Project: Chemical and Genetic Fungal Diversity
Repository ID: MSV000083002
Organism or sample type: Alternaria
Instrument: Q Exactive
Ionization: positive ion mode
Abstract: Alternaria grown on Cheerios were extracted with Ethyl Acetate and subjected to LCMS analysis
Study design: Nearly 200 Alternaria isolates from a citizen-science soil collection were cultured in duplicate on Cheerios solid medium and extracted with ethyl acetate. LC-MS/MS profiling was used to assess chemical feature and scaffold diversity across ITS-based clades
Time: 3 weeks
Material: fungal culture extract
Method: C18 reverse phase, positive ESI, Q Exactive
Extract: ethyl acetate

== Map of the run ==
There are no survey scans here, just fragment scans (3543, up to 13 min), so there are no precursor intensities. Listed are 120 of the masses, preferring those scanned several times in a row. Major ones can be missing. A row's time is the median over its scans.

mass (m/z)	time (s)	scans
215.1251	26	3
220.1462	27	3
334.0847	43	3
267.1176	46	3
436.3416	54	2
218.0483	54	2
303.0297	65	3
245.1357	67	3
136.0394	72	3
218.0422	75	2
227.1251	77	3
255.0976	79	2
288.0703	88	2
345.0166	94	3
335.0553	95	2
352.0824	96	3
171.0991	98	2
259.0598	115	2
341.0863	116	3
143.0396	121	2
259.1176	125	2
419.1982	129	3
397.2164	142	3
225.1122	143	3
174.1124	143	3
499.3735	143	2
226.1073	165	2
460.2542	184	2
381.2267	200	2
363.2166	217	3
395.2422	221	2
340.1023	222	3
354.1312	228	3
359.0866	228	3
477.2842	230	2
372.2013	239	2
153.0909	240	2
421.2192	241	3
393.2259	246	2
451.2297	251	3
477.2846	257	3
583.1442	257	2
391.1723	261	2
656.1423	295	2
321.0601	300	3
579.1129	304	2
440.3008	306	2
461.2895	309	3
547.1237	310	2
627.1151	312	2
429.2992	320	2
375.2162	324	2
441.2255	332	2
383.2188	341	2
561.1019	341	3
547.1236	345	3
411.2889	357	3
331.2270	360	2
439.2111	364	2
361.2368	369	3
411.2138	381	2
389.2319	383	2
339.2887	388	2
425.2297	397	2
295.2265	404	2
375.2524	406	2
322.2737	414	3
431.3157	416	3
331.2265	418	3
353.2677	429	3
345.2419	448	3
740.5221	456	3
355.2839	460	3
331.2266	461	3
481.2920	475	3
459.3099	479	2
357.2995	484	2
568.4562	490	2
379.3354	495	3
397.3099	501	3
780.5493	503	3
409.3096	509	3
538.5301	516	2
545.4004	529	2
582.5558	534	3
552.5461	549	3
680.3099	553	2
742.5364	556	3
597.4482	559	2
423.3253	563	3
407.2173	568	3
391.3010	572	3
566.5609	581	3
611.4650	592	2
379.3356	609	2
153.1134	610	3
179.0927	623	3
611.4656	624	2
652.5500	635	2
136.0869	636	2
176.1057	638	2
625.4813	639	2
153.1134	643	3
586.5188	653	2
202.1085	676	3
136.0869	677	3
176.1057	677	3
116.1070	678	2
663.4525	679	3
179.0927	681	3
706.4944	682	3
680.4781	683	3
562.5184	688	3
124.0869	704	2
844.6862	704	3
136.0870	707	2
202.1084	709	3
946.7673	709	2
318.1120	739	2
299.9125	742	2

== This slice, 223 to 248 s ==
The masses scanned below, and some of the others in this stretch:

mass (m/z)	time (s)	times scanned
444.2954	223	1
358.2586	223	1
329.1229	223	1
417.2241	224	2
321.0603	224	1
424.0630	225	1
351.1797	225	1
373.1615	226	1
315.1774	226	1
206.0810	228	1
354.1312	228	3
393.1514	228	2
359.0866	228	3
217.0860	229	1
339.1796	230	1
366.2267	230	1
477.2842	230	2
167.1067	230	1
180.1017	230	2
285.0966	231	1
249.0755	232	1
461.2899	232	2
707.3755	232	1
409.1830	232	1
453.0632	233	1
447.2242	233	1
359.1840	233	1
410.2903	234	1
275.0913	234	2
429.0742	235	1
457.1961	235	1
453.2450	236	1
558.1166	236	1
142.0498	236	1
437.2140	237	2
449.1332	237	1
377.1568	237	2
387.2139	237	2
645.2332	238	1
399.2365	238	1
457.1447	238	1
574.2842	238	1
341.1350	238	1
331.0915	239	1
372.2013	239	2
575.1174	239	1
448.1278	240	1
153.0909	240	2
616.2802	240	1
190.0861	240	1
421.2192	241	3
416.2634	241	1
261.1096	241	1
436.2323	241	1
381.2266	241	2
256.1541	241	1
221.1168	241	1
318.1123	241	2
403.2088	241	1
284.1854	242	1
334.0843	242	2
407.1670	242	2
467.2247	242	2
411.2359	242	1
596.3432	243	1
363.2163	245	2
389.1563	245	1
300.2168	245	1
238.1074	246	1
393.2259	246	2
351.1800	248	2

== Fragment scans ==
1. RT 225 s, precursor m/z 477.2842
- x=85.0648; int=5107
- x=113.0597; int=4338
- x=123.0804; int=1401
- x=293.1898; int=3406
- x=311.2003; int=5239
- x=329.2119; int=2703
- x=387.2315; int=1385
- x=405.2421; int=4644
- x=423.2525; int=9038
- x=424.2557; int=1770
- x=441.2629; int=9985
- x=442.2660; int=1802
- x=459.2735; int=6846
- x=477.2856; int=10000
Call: Losses from the precursor: H2O to 459.2735, 2 H2O to 441.2629, 3 H2O to 423.2525. Low-mass fragments fit 123.0804 C8H11O+, 113.0597 C6H9O2+, 85.0648 C5H9O+.

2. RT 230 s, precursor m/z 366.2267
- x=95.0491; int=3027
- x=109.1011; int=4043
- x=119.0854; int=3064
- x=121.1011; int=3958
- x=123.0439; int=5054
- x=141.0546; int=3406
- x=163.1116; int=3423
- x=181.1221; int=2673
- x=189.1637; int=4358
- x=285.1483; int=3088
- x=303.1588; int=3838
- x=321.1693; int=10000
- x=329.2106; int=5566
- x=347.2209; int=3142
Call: Ion C20H32NO5+, likely [M+NH4]+ of C20H28O5; structure open. (p = 0.77).
Annotated peaks: 321.1693: C18H25O5+ (loss of C2H7N); 303.1588: C18H23O4+; 285.1483: C18H21O3+; 189.1637: C14H21+; 181.1221: C11H17O2+; 163.1116: C11H15O+; 141.0546: C7H9O3+; 123.0439: C7H7O2+; 119.0854: C9H11+; 109.1011: C8H13+; 95.0491: C6H7O+

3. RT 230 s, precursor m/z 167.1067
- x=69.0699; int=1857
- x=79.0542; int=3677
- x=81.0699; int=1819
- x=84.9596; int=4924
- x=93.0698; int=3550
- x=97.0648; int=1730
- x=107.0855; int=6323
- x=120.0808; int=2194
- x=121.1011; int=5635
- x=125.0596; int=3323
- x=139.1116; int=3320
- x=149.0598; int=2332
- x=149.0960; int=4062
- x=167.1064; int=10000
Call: Losses from the precursor: H2O to 149.0960, CO to 139.1116, C3H6 to 125.0596, C2H4O2 to 107.0855. Low-mass fragments fit 149.0960 C10H13O+, 139.1116 C9H15O+, 125.0596 C7H9O2+, 120.0808 C8H10N+, 107.0855 C8H11+, 97.0648 C6H9O+, 93.0698 C7H9+, 81.0699 C6H9+, 79.0542 C6H7+, 69.0699 C5H9+. Commonly read as 120.0808 (phenylalanine immonium), though other structures fit.

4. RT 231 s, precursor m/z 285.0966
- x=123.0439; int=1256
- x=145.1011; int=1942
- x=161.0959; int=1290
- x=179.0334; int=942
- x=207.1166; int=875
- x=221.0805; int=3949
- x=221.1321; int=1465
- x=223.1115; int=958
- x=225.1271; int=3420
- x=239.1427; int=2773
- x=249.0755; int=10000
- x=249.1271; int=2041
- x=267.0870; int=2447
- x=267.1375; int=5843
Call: Ion C13H17O7+, likely [M+H]+ of C13H16O7; structure open. (p = 0.85).
Annotated peaks: 267.0870: C13H15O6+ (loss of H2O); 249.0755: C13H13O5+ (loss of 2 H2O); 221.0805: C12H13O4+ (loss of CH2O2 + H2O); 179.0334: C9H7O4+; 161.0959: C11H13O+; 145.1011: C11H13+; 123.0439: C7H7O2+

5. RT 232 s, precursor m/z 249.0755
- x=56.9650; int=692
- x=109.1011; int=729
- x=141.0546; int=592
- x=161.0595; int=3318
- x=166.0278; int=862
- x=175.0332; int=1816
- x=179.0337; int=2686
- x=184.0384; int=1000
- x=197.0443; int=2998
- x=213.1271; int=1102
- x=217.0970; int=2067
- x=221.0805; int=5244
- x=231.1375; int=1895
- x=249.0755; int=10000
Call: Elutes with scan 4, and together they fit one molecule, C13H16O7, as [M+H]+ there and [M+H-2H2O]+ here. The ion is then C13H13O5+.
Annotated peaks: 249.0755: C13H13O5+ precursor; 221.0805: C12H13O4+ (loss of CO); 197.0443: C9H9O5+ (loss of C4H4); 179.0337: C9H7O4+ (loss of C4H6O); 161.0595: C10H9O2+ (loss of C3H4O3); 141.0546: C7H9O3+

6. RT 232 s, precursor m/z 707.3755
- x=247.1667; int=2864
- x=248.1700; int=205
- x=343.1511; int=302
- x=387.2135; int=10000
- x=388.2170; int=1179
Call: Candidate ion formulas, none certain: C39H56NaO10+ 0.58. The first would be C39H56O10 as [M+Na]+. If C39H56NaO10+: fragments: 387.2135 C21H32NaO5+, 247.1667 C14H24NaO2+.

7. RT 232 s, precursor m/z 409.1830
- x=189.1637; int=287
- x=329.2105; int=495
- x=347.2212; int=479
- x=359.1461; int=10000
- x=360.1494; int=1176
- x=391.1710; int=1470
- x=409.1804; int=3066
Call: Ion C19H30NaO8+, likely [M+Na]+ of C19H30O8; structure open. This scan alone may not settle the call. (p = 0.74)

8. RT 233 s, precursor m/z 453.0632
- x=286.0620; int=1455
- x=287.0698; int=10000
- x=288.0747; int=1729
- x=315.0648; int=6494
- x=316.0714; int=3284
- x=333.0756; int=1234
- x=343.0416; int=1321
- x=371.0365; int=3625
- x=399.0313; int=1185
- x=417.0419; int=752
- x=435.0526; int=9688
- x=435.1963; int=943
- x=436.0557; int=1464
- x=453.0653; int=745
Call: Ion C23H17O8S+, likely [M+H]+ of C23H16O8S; structure open. (p = 0.78).
Annotated peaks: 453.0653: C23H17O8S+ precursor; 435.0526: C23H15O7S+ (loss of H2O); 417.0419: C23H13O6S+ (loss of 2 H2O); 343.0416: C21H11O3S+; 333.0756: C20H13O5+; 315.0648: C20H11O4+; 287.0698: C19H11O3+; 286.0620: C19H10O3+•

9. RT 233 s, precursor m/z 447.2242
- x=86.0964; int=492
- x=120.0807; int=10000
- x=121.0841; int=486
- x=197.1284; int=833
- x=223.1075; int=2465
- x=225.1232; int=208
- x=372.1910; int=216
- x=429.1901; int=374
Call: Ion C22H31N4O6+, likely [M+H]+ of C22H30N4O6; structure open. (p = 0.77). Class: Polypeptides.
Annotated peaks: 223.1075: C11H15N2O3+; 197.1284: C10H17N2O2+; 120.0807: C8H10N+; 86.0964: C5H12N+

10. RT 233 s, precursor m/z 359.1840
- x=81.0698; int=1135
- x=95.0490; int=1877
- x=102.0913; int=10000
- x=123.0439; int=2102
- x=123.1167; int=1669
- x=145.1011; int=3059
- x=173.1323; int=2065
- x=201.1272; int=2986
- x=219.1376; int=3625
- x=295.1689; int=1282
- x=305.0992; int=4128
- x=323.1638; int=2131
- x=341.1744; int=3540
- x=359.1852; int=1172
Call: Ion formula C21H27O5+; adduct and structure open. (p = 0.99).
Annotated peaks: 359.1852: C21H27O5+ precursor; 341.1744: C21H25O4+ (loss of H2O); 323.1638: C21H23O3+ (loss of 2 H2O); 295.1689: C20H23O2+ (loss of CH2O2 + H2O); 219.1376: C14H19O2+; 201.1272: C14H17O+; 173.1323: C13H17+; 145.1011: C11H13+; 123.1167: C9H15+; 123.0439: C7H7O2+; 95.0490: C6H7O+; 81.0698: C6H9+

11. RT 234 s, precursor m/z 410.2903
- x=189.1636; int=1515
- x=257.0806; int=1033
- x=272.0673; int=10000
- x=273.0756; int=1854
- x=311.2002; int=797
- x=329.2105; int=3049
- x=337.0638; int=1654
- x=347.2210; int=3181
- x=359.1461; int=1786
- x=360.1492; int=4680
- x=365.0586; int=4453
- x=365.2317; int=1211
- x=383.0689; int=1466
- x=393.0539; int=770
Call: Best ion formula, uncertain: C23H40NO5+. This scan alone may not settle the call. Some main peaks are unassigned, so the spectrum may be mixed.

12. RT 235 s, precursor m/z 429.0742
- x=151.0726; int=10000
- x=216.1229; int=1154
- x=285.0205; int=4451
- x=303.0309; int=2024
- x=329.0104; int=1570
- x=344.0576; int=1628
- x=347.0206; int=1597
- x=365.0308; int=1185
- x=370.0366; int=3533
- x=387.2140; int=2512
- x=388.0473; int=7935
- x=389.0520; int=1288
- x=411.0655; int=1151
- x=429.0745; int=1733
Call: Not annotated.

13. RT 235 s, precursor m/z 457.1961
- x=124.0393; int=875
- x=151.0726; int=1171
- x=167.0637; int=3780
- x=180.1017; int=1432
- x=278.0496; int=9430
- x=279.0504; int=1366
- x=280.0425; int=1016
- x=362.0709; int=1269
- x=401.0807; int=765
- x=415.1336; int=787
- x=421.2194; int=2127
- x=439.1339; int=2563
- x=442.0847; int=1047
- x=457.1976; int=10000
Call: Best ion formula, uncertain: C24H29N2O7+. This scan alone may not settle the call.

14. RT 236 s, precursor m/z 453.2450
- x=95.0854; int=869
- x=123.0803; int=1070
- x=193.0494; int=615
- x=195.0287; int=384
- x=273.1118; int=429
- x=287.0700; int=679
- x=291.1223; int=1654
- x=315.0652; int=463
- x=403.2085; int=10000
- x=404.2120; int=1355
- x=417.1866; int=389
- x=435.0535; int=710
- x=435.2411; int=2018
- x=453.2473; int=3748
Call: Best ion formula, uncertain: C22H38NaO8+. (p = 0.51).
Annotated peaks: 453.2473: C22H38NaO8+ precursor; 193.0494: C10H9O4+; 123.0803: C8H11O+; 95.0854: C7H11+

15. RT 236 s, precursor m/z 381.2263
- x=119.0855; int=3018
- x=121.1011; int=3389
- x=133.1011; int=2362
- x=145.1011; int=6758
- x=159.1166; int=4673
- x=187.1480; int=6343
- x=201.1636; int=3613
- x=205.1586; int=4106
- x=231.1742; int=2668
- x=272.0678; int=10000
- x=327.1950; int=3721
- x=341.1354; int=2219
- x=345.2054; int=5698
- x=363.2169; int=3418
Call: Ion C21H33O6+, likely [M+H]+ of C21H32O6; structure open. (p = 0.84). Class: Prenol lipids.
Annotated peaks: 363.2169: C21H31O5+ (loss of H2O); 345.2054: C21H29O4+ (loss of 2 H2O); 327.1950: C21H27O3+ (loss of 3 H2O); 231.1742: C16H23O+; 205.1586: C14H21O+; 201.1636: C15H21+; 187.1480: C14H19+; 159.1166: C12H15+; 145.1011: C11H13+; 133.1011: C10H13+; 119.0855: C9H11+

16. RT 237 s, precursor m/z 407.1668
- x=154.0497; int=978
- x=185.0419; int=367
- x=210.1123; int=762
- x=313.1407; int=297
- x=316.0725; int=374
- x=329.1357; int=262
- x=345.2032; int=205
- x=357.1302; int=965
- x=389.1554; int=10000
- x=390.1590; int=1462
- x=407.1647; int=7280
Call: Losses from the precursor: H2O to 389.1554. Low-mass fragments fit 154.0497 C7H8NO3+.

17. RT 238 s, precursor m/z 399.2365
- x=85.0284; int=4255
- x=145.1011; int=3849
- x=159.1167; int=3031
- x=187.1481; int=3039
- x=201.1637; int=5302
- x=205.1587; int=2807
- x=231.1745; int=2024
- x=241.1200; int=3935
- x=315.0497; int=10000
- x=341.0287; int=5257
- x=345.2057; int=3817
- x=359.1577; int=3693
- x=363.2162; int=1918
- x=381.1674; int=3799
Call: Ion C21H35O7+, likely [M+H]+ of C21H34O7; structure open. This scan alone may not settle the call. (p = 0.70).
Annotated peaks: 363.2162: C21H31O5+ (loss of 2 H2O); 345.2057: C21H29O4+ (loss of 3 H2O); 231.1745: C16H23O+; 205.1587: C14H21O+; 201.1637: C15H21+; 187.1481: C14H19+; 159.1167: C12H15+; 145.1011: C11H13+; 85.0284: C4H5O2+

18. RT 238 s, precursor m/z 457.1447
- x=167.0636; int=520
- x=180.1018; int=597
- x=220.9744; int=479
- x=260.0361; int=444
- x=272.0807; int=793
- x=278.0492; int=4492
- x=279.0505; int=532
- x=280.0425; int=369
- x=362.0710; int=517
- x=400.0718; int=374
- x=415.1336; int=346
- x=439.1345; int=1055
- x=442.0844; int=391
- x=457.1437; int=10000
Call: Losses from the precursor: H2O to 439.1345.

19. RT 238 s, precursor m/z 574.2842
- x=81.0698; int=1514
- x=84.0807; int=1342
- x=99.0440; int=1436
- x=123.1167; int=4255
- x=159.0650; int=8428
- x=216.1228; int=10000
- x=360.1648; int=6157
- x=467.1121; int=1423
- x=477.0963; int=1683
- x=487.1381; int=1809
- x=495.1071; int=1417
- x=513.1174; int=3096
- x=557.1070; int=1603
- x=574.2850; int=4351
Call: Best ion formula, uncertain: C27H44NO12+. (p = 0.78).
Annotated peaks: 574.2850: C27H44NO12+ precursor; 360.1648: C16H26NO8+; 216.1228: C10H18NO4+; 159.0650: C7H11O4+; 123.1167: C9H15+; 99.0440: C5H7O2+; 84.0807: C5H10N+; 81.0698: C6H9+

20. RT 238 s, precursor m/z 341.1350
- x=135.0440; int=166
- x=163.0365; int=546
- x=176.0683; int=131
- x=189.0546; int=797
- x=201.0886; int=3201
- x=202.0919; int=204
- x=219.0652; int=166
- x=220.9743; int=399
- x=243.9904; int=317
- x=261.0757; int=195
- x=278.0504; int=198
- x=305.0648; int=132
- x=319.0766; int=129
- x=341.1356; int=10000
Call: Best ion formula, uncertain: C18H22NaO5+. Another ion of the same compound would help confirm this. (p = 0.89).
Annotated peaks: 341.1356: C18H22NaO5+ precursor; 261.0757: C14H13O5+ (loss of C4H9Na); 219.0652: C12H11O4+; 201.0886: C11H14NaO2+; 189.0546: C11H9O3+; 163.0365: C7H8NaO3+; 135.0440: C8H7O2+

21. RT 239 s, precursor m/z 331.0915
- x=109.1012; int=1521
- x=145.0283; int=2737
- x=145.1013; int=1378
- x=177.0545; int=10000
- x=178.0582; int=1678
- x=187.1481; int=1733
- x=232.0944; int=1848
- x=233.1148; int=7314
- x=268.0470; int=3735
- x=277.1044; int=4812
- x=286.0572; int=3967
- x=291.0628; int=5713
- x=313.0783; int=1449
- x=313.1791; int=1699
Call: Losses from the precursor: H3PO4 to 233.1148. Low-mass fragments fit 145.1013 C11H13+, 109.1012 C8H13+. Candidate ion formulas, none certain: C12H21NaO7P+ 0.23.

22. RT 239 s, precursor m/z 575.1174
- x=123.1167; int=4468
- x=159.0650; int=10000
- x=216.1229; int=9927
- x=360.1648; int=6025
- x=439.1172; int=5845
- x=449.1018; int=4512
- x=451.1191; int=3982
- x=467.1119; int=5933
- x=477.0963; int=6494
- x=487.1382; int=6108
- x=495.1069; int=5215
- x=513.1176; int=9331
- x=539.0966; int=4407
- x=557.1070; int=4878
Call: Losses from the precursor: H2O to 557.1070, 2 H2O to 539.0966. Low-mass fragments fit 159.0650 C7H11O4+, 123.1167 C9H15+.

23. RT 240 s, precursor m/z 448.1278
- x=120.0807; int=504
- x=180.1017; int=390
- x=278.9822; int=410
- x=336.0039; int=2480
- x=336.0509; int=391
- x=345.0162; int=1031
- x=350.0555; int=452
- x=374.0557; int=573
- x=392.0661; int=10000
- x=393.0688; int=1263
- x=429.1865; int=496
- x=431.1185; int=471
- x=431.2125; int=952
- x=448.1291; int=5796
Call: Likely metal adduct ion. (p = 0.50)

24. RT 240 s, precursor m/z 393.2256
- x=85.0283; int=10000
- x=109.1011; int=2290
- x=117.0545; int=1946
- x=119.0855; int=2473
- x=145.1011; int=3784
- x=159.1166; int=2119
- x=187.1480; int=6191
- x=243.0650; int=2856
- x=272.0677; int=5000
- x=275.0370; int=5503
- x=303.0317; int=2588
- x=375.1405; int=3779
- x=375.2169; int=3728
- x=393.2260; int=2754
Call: Ion C22H33O6+, likely [M+H]+ of C22H32O6; structure open. (p = 0.77).
Annotated peaks: 393.2260: C22H33O6+ precursor; 375.2169: C22H31O5+ (loss of H2O); 187.1480: C14H19+; 159.1166: C12H15+; 145.1011: C11H13+; 119.0855: C9H11+; 117.0545: C5H9O3+; 109.1011: C8H13+; 85.0283: C4H5O2+

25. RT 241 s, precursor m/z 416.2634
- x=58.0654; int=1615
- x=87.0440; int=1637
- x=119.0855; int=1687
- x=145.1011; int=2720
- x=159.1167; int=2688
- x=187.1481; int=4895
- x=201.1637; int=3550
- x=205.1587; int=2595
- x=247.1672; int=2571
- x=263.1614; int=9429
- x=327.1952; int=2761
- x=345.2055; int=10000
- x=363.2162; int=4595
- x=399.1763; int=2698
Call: Appears at about the same time as scan 17, and the two masses fit one molecule, C21H34O7, as [M+H]+ there and [M+NH4]+ here. So this ion is probably C21H38NO7+.
Annotated peaks: 363.2162: C21H31O5+ (loss of 2 H2O + NH3); 345.2055: C21H29O4+; 327.1952: C21H27O3+; 205.1587: C14H21O+; 201.1637: C15H21+; 187.1481: C14H19+; 159.1167: C12H15+; 145.1011: C11H13+; 119.0855: C9H11+; 87.0440: C4H7O2+

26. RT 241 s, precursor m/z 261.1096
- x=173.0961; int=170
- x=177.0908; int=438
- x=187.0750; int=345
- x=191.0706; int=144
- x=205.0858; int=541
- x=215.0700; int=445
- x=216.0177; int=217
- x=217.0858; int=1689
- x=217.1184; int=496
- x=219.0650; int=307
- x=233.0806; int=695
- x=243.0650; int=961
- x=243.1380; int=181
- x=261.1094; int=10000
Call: Ion formula C13H18NaO4+; adduct and structure open. Another ion of the same compound would help confirm this.

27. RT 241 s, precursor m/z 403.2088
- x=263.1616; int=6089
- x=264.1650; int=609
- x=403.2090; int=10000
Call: Comes out with scan 15, and together they fit one molecule, C21H32O6, as [M+H]+ there and [M+Na]+ here. So this ion is probably C21H32NaO6+.
Possible structures for C21H32O6 [M+Na]+ (probability): Tricycloalterfurene C, CC(=CC1CC2(C)OC3=C(CC2O1)C(=O)CCC3O)CCC(O)C(C)(C)O: 14%; Tricycloalterfurene D, CC(=CC1CC2(C)OC3=C(CC2O1)C(=O)C(O)CC3)CCC(O)C(C)(C)O: 13%; CC1CC(=O)C2=C(O1)OC1(C)CCC3(O)C(C)(C)C(O)CC(O)C3(C)C1C2: 6%; something else: 67%
Annotated peaks: 403.2090: C21H32NaO6+ precursor; 263.1616: C14H24NaO3+

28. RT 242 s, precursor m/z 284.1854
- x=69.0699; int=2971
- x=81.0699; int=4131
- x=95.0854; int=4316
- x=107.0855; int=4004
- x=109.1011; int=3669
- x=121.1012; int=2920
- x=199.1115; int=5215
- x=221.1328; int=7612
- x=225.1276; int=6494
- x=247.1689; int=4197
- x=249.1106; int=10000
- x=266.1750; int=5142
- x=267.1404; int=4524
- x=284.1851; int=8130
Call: Ion formula C15H26NO4+; adduct and structure open. (p = 0.96).
Annotated peaks: 284.1851: C15H26NO4+ precursor; 266.1750: C15H24NO3+ (loss of H2O); 199.1115: C14H15O+; 109.1011: C8H13+; 107.0855: C8H11+; 95.0854: C7H11+; 81.0699: C6H9+; 69.0699: C5H9+

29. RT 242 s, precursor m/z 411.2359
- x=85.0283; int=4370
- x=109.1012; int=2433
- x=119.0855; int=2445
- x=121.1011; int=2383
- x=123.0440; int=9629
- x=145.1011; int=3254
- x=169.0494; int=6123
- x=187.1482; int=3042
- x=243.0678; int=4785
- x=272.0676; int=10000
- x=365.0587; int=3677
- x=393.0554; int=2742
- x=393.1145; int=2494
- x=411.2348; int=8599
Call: Low-mass fragments fit 169.0494 C8H9O4+, 145.1011 C11H13+, 123.0440 C7H7O2+, 119.0855 C9H11+, 109.1012 C8H13+, 85.0283 C4H5O2+.

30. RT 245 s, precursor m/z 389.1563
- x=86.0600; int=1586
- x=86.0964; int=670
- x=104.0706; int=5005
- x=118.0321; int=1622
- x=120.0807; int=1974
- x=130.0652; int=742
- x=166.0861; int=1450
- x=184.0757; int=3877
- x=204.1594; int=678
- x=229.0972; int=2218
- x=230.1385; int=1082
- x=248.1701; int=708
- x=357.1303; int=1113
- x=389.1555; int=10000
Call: Losses from the precursor: CH4O to 357.1303. Low-mass fragments fit 130.0652 C9H8N+, 120.0807 C8H10N+, 104.0706 C4H10NO2+, 86.0964 C5H12N+, 86.0600 C4H8NO+. Commonly read as 120.0807 (phenylalanine immonium), though other structures fit. Candidate ion formulas, none certain: C16H25N2O9+ 0.17.

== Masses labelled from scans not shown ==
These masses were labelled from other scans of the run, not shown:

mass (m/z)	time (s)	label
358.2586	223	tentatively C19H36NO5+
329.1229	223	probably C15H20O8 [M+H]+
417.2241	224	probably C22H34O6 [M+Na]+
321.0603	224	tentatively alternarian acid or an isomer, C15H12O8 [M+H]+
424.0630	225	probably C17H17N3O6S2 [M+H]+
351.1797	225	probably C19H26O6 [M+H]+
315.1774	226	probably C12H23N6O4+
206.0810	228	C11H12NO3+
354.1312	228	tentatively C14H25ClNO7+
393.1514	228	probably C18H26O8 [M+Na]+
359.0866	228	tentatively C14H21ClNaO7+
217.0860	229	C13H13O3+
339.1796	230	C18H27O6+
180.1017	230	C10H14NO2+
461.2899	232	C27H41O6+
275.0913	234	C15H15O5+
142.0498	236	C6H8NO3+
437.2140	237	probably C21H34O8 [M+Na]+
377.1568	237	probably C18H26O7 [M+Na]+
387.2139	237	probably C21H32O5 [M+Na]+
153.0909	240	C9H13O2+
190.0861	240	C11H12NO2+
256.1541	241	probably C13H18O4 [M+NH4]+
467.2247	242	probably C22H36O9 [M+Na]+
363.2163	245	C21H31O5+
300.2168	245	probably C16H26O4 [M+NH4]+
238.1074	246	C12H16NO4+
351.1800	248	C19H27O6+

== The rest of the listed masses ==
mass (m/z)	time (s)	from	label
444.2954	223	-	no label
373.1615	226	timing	probably [M+Na]+ of the molecule that gives 351.1797 (C19H26O6)
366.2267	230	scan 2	probably C20H28O5 [M+NH4]+
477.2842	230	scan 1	no label
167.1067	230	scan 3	no label
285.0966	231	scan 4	probably C13H16O7 [M+H]+
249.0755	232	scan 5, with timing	probably [M+H-2H2O]+ of the molecule that gives 285.0966 (C13H16O7)
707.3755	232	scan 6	no label
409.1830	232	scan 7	probably C19H30O8 [M+Na]+
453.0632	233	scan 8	probably C23H16O8S [M+H]+
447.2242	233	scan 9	probably C22H30N4O6 [M+H]+
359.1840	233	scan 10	C21H27O5+
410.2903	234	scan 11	tentatively C23H40NO5+ (the spectrum may be mixed)
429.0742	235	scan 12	no label
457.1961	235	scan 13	tentatively C24H29N2O7+
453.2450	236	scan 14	tentatively C22H38NaO8+
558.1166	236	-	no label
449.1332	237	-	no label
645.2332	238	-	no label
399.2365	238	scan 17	probably C21H34O7 [M+H]+
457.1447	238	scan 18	no label
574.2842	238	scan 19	tentatively C27H44NO12+
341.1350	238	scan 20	tentatively C18H22NaO5+
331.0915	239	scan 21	no label
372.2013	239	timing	probably [M+NH4]+ of the molecule that gives 377.1568 (C18H26O7)
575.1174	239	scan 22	no label
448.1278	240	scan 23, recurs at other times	probably a metal adduct ion (perhaps background, or a peak's tail)
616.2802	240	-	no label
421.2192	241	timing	probably [M+Na]+ of the molecule that gives 399.2365 (C21H34O7)
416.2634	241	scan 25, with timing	probably [M+NH4]+ of the molecule that gives 399.2365 (C21H34O7)
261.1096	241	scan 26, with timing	probably [M+Na]+ of the molecule that gives 256.1541 (C13H18O4)
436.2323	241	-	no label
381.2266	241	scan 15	probably C21H32O6 [M+H]+
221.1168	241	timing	probably [M+H-H2O]+ of the molecule that gives 256.1541 (C13H18O4)
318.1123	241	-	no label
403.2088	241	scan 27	probably C21H32O6 [M+Na]+
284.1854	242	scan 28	C15H26NO4+
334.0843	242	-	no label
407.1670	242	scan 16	no label
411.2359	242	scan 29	no label
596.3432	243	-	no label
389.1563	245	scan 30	no label
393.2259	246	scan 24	probably C22H32O6 [M+H]+

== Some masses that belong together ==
- At 225 s, 2 masses probably come from one molecule, C19H26O6: 351.1797 [M+H]+ and 373.1615 [M+Na]+.
- At 231 s, 2 masses probably come from one molecule, C13H16O7: 285.0966 [M+H]+ and 249.0755 [M+H-2H2O]+.
- At 237 s, 2 masses probably come from one molecule, C18H26O7: 377.1568 [M+Na]+ and 372.2013 [M+NH4]+.
- At 238 s, 3 masses probably come from one molecule, C21H34O7: 399.2365 [M+H]+, 421.2192 [M+Na]+ and 416.2634 [M+NH4]+.
- At 241 s, 3 masses probably come from one molecule, C13H18O4: 256.1541 [M+NH4]+, 261.1096 [M+Na]+ and 221.1168 [M+H-H2O]+.